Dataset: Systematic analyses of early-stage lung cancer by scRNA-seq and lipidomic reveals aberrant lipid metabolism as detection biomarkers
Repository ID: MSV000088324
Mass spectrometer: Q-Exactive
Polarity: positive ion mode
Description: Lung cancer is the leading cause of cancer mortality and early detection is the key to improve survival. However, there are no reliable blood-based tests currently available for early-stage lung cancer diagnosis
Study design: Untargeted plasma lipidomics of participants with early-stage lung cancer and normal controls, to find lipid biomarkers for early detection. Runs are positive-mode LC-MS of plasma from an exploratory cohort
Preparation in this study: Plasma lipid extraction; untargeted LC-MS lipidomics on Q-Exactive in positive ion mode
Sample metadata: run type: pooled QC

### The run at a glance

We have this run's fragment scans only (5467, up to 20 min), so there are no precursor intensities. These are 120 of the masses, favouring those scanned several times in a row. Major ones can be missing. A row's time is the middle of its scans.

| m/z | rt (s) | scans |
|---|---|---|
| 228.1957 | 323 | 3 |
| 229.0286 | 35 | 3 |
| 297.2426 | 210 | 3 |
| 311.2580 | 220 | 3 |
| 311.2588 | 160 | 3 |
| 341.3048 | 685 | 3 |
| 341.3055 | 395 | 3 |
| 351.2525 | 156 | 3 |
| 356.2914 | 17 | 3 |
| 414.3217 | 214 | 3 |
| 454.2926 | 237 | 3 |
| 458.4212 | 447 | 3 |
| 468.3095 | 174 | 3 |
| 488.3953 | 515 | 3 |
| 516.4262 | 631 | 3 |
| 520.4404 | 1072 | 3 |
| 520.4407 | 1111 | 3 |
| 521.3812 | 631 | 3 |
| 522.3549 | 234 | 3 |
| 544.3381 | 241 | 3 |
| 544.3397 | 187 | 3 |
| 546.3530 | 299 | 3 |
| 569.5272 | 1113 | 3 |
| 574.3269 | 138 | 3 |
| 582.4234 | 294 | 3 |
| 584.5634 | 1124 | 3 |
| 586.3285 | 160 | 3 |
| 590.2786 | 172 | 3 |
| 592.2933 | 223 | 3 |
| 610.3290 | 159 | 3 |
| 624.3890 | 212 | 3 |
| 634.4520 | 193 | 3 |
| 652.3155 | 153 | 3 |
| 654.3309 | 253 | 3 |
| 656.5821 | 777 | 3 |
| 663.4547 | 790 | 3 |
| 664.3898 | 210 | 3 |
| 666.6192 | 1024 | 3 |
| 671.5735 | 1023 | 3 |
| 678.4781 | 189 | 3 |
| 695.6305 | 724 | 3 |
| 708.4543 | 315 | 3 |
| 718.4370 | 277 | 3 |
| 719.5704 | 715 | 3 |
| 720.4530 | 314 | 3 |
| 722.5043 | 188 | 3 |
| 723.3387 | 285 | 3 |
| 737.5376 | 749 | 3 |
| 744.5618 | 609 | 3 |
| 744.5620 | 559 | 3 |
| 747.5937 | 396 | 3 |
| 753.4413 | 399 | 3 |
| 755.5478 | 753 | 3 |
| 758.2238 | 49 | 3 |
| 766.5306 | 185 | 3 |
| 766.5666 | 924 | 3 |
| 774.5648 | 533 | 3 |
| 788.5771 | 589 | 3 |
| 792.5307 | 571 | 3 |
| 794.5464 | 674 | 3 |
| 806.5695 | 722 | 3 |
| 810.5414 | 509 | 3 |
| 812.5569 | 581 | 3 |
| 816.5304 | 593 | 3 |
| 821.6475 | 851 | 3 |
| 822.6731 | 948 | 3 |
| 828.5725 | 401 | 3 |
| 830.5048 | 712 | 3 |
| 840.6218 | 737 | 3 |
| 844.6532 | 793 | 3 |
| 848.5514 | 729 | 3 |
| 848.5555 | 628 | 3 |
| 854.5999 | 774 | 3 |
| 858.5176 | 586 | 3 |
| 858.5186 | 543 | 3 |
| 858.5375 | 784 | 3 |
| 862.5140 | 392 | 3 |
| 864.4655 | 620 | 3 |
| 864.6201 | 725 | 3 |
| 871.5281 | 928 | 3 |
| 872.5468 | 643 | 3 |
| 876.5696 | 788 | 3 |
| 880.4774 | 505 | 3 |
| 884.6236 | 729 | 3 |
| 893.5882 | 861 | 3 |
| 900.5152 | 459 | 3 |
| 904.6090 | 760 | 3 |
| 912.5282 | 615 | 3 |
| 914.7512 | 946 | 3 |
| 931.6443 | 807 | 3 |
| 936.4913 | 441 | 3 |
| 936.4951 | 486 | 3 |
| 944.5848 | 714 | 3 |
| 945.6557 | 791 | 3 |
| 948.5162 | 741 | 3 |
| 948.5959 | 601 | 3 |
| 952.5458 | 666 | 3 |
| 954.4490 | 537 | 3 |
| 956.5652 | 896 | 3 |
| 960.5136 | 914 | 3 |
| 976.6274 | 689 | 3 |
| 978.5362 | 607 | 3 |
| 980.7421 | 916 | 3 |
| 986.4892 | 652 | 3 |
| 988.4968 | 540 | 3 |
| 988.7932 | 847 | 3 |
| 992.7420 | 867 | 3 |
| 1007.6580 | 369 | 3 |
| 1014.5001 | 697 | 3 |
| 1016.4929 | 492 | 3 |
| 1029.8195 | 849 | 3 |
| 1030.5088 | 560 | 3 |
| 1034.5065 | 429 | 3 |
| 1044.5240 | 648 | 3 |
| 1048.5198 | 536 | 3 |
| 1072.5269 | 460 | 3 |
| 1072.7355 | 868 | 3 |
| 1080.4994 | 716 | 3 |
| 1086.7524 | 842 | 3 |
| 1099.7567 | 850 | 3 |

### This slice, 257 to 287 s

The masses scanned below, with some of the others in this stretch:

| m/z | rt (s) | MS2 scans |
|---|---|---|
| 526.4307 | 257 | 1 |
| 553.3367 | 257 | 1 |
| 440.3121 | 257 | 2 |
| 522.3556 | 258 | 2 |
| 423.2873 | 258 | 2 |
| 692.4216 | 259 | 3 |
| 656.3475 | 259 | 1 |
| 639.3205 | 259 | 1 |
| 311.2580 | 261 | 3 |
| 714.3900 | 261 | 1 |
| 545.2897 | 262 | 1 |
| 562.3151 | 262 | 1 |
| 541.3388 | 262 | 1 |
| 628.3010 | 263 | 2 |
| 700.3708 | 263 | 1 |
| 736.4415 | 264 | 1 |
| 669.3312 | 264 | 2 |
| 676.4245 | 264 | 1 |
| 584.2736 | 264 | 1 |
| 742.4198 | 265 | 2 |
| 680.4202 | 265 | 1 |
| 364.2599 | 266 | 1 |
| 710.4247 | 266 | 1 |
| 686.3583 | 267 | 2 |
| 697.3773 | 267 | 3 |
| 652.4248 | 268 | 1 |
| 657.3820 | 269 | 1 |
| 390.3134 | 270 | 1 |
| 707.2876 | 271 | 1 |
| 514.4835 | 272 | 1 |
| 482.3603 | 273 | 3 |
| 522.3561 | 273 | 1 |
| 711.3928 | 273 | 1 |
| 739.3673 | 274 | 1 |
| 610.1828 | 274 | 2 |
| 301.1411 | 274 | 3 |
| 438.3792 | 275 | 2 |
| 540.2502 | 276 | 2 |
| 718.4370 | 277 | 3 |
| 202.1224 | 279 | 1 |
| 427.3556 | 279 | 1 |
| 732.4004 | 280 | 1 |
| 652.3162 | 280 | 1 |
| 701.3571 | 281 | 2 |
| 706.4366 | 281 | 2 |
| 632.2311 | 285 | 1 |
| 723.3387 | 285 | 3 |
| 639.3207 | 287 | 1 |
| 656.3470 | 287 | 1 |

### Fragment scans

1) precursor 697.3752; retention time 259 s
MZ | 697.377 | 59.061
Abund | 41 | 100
Tentative composition C44H49N4O4+.
Assigned peaks: 59.061 C2H7N2+ | 697.377 C44H49N4O4+ precursor

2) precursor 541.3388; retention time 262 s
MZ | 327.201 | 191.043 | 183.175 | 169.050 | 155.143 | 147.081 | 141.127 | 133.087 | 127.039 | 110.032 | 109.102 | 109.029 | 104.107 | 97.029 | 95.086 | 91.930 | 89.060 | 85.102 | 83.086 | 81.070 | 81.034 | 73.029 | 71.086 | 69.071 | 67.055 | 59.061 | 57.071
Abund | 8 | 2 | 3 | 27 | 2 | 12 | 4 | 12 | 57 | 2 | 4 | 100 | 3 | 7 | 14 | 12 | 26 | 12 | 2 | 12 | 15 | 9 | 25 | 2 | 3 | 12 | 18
Tentative composition C29H49O9+.
Assigned peaks: 57.071 C4H9+ | 71.086 C5H11+ | 73.029 C3H5O2+ | 81.034 C5H5O+ | 81.070 C6H9+ | 85.102 C6H13+ | 89.060 C4H9O2+ | 95.086 C7H11+ | 97.029 C5H5O2+ | 109.029 C6H5O2+ | 109.102 C8H13+ | 127.039 C6H7O3+ | 133.087 C6H13O3+ | 141.127 C9H17O+ | 147.081 C10H11O+ | 169.050 C8H9O4+ | 327.201 C14H31O8+

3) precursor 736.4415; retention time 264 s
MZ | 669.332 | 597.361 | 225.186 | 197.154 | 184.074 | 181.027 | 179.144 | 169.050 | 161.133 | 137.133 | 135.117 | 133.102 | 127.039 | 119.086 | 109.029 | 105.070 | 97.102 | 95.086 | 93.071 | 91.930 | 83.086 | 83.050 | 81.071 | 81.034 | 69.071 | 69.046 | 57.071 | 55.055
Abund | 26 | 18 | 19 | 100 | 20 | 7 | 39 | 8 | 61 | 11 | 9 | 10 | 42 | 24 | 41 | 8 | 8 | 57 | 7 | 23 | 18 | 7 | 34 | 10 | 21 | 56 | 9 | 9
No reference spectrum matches. No formula scored well. By mass alone: 135.117 C10H15+, 133.102 C10H13+, 119.086 C9H11+, 105.070 C8H9+, 97.102 C7H13+, 95.086 C7H11+, 93.071 C7H9+, 83.086 C6H11+, 81.071 C6H9+, 69.071 C5H9+, 69.046 C3H5N2+, 57.071 C4H9+, 55.055 C4H7+.

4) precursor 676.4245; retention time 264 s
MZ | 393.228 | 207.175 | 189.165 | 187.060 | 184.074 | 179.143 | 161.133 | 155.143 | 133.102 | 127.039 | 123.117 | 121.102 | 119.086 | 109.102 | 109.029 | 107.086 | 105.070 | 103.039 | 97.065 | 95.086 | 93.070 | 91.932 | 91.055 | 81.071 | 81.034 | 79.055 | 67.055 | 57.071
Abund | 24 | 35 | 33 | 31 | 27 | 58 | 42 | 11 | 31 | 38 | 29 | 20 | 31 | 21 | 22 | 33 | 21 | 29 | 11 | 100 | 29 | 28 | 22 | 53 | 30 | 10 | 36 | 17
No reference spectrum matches. Tentative formulas, best first: C34H62NO12+, score 0.14. By mass alone: 133.102 C10H13+, 123.117 C9H15+, 121.102 C9H13+, 119.086 C9H11+, 109.102 C8H13+, 107.086 C8H11+, 105.070 C8H9+, 103.039 C4H7O3+, 95.086 C7H11+, 93.070 C7H9+, 91.055 C7H7+, 81.071 C6H9+, 79.055 C6H7+, 67.055 C5H7+, 57.071 C4H9+.

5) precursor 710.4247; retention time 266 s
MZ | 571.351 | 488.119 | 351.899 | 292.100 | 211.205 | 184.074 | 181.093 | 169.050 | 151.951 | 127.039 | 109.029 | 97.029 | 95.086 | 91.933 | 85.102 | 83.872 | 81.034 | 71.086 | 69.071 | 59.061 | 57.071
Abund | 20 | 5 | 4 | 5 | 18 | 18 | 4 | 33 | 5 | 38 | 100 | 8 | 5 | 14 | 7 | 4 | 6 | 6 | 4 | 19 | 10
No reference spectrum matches. No formula scored well. By mass alone: 95.086 C7H11+, 85.102 C6H13+, 71.086 C5H11+, 59.061 C2H7N2+, 57.071 C4H9+.

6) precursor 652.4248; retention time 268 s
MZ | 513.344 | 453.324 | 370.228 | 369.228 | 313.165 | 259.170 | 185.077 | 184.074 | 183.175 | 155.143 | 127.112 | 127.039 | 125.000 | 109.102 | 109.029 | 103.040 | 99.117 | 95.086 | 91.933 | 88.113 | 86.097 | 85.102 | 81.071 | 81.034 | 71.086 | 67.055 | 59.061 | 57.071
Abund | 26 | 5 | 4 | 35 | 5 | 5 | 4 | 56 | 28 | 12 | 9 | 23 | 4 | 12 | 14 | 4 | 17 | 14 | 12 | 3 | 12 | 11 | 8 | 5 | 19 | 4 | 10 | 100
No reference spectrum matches. No formula scored well. By mass alone: 109.102 C8H13+, 99.117 C7H15+, 95.086 C7H11+, 86.097 C5H12N+, 85.102 C6H13+, 81.071 C6H9+, 71.086 C5H11+, 59.061 C2H7N2+, 57.071 C4H9+.

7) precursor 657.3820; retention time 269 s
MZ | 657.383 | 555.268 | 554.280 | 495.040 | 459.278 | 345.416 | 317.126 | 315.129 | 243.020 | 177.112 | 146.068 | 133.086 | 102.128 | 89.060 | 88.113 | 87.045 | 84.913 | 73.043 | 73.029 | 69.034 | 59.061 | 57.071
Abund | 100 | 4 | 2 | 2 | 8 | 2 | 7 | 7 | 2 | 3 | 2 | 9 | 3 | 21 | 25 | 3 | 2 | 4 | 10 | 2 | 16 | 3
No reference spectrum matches. Tentative formulas, best first: C29H57N2O14+, score 0.10. By mass alone: 102.128 C6H16N+, 89.060 C4H9O2+, 88.113 C5H14N+, 87.045 C4H7O2+, 73.029 C3H5O2+, 59.061 C2H7N2+, 57.071 C4H9+.

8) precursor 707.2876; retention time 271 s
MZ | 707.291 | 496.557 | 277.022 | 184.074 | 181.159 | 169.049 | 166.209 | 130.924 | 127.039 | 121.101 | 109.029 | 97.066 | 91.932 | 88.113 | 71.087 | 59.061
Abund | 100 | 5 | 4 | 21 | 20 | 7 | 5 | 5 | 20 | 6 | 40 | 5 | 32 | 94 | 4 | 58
Tentative composition C34H54KO9P2+. Another ion of the same compound would help confirm this.

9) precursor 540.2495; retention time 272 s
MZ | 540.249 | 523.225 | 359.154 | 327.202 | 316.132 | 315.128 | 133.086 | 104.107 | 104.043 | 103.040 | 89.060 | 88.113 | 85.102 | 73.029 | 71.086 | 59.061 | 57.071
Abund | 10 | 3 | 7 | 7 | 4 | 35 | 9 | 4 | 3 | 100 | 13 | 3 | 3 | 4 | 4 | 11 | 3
Tentative composition C25H44Cl2NO7+.
Assigned peaks: 73.029 C3H5O2+ | 103.040 C4H7O3+ | 315.128 C17H25Cl2O+ | 359.154 C19H29Cl2O2+ | 540.249 C25H44Cl2NO7+ precursor

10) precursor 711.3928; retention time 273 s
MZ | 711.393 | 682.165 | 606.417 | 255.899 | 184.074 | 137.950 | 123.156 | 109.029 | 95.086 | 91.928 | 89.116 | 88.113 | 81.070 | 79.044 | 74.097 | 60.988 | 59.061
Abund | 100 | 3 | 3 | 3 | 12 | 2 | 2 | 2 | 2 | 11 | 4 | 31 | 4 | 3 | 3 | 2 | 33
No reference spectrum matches. No formula scored well. By mass alone: 95.086 C7H11+, 88.113 C5H14N+, 81.070 C6H9+, 74.097 C4H12N+, 59.061 C2H7N2+.

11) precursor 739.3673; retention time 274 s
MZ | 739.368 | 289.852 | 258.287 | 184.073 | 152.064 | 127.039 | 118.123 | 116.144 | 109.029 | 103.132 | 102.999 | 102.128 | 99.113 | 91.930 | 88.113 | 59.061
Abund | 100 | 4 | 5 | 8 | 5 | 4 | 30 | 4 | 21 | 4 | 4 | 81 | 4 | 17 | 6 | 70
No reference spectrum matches. No formula scored well. By mass alone: 118.123 C6H16NO+, 116.144 C7H18N+, 102.128 C6H16N+, 88.113 C5H14N+, 59.061 C2H7N2+.

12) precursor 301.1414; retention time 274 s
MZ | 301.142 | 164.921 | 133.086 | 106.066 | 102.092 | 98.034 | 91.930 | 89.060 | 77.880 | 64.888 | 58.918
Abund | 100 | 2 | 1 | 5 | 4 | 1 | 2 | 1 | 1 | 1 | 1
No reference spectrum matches. No formula scored well. By mass alone: 106.066 C7H8N+, 89.060 C4H9O2+.

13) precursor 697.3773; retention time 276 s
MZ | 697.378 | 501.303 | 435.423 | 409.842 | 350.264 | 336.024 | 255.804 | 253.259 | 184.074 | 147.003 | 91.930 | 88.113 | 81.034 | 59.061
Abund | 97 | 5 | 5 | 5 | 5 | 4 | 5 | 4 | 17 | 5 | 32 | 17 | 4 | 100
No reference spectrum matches. No formula scored well. By mass alone: 88.113 C5H14N+, 59.061 C2H7N2+.

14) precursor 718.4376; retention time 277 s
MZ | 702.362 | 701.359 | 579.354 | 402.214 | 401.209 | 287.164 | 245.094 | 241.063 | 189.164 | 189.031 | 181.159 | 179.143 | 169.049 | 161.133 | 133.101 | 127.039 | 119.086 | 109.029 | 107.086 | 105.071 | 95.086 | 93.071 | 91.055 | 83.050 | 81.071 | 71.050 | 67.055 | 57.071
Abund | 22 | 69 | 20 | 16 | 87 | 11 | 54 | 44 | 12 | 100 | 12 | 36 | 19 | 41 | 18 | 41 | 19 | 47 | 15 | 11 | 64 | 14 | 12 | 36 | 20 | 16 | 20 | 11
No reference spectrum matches. No formula scored well. By mass alone: 119.086 C9H11+, 107.086 C8H11+, 105.071 C8H9+, 95.086 C7H11+, 93.071 C7H9+, 91.055 C7H7+, 81.071 C6H9+, 67.055 C5H7+, 57.071 C4H9+.

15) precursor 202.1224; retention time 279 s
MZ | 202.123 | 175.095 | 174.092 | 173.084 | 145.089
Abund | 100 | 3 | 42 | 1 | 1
[M+H]+ of C13H15NO; best candidate, uncertain: 6-ethoxy-2,4-dimethylquinoline, CCOc1ccc2nc(C)cc(C)c2c1.
Possible structures for C13H15NO [M+H]+ (probability): 6-ethoxy-2,4-dimethylquinoline, CCOc1ccc2nc(C)cc(C)c2c1 67% | other 33%
Assigned peaks: 174.092 C11H12NO+ (C2H4 lost) | 202.123 C13H16NO+ precursor

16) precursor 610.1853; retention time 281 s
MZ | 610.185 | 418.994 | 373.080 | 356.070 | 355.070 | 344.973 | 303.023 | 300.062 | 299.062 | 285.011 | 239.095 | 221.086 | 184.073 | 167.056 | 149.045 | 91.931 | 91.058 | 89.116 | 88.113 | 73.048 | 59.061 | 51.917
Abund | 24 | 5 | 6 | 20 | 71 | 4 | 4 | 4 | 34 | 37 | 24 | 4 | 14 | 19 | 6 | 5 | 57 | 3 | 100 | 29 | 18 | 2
Reads as siloxane background ion.

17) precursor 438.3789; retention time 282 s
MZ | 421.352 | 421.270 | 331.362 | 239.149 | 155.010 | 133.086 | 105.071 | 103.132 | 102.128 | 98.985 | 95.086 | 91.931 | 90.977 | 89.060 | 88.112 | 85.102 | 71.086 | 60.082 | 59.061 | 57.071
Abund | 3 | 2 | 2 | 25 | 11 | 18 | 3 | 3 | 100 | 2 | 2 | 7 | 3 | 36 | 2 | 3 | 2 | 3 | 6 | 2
Tentative composition C23H52NO6+. Likely class: Organooxygen compounds.
Assigned peaks: 239.149 C10H23O6+

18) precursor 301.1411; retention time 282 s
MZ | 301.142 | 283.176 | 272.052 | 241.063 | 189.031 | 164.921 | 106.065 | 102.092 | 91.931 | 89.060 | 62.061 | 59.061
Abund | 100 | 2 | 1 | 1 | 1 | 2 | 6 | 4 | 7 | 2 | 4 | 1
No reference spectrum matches. No formula scored well. By mass alone: 106.065 C7H8N+, 89.060 C4H9O2+, 62.061 C2H8NO+, 59.061 C2H7N2+.

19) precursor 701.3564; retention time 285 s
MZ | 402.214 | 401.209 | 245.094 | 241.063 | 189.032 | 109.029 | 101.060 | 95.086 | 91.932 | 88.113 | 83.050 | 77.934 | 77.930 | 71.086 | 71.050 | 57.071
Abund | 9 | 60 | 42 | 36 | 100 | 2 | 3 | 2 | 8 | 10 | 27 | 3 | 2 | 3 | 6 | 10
Tentative composition C35H59O10P2+.
Possible structures for C35H58O10P2 [M+H]+ (probability): COP(=O)(OCC(CO)(CO)COP(=O)(OC)Oc1ccc(C(C)(C)C)cc1C(C)(C)C)Oc1ccc(C(C)(C)C)cc1C(C)(C)C (in silico) 14% | other 86%
Assigned peaks: 57.071 C4H9+ | 71.050 C4H7O+ | 83.050 C5H7O+ | 189.032 C7H10O4P+ | 241.063 C11H14O4P+ | 245.094 C11H18O4P+ | 401.209 C20H34O6P+

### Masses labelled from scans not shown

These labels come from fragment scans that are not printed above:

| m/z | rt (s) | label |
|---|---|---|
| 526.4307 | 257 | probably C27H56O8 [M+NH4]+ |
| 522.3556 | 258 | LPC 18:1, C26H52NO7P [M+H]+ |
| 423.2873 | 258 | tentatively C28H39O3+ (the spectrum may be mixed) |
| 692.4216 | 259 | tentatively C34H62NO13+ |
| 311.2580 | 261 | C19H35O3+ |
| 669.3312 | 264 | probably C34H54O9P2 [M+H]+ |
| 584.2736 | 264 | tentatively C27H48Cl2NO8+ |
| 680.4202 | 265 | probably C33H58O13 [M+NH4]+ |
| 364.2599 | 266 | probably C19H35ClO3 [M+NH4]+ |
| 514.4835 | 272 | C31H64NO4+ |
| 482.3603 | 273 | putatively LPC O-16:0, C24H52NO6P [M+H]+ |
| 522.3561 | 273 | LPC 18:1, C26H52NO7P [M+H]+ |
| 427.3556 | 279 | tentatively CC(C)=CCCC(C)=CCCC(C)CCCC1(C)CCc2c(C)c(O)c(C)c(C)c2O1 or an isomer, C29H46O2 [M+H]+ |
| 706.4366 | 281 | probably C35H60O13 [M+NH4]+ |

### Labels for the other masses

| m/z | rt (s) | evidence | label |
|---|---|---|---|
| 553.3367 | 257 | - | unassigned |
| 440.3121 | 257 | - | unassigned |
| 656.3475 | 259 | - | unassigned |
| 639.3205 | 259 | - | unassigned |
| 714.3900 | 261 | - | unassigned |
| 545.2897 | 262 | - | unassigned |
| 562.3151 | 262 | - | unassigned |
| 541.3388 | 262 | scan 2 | tentatively C29H49O9+ |
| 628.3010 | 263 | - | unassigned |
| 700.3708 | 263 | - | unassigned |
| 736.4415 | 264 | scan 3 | unassigned |
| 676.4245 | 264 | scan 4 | unassigned |
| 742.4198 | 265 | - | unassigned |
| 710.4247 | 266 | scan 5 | unassigned |
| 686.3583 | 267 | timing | probably [M+NH4]+ of the molecule that gives 669.3312 (C34H54O9P2) |
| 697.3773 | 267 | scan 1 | tentatively C44H49N4O4+ |
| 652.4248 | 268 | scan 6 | unassigned |
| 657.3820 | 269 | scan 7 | unassigned |
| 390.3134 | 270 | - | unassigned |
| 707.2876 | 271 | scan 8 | tentatively C34H54KO9P2+ |
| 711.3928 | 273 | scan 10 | unassigned |
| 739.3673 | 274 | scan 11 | unassigned |
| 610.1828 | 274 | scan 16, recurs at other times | probably a siloxane background ion (perhaps background, or a peak's tail) |
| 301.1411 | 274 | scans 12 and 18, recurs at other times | unassigned (perhaps background, or a peak's tail) |
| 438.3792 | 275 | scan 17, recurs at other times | tentatively C23H52NO6+ (perhaps background, or a peak's tail) |
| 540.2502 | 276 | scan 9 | tentatively C25H44Cl2NO7+ |
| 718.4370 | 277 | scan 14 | unassigned |
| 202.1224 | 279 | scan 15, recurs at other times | tentatively 6-ethoxy-2,4-dimethylquinoline, C13H15NO [M+H]+ (perhaps background, or a peak's tail) |
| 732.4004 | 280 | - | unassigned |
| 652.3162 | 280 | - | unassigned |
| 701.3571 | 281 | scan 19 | tentatively C35H59O10P2+ |
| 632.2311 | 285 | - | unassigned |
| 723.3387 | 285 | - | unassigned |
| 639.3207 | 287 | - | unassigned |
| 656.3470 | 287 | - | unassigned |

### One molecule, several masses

- At 264 s, 2 masses probably come from one molecule, C34H54O9P2: 669.3312 [M+H]+ and 686.3583 [M+NH4]+.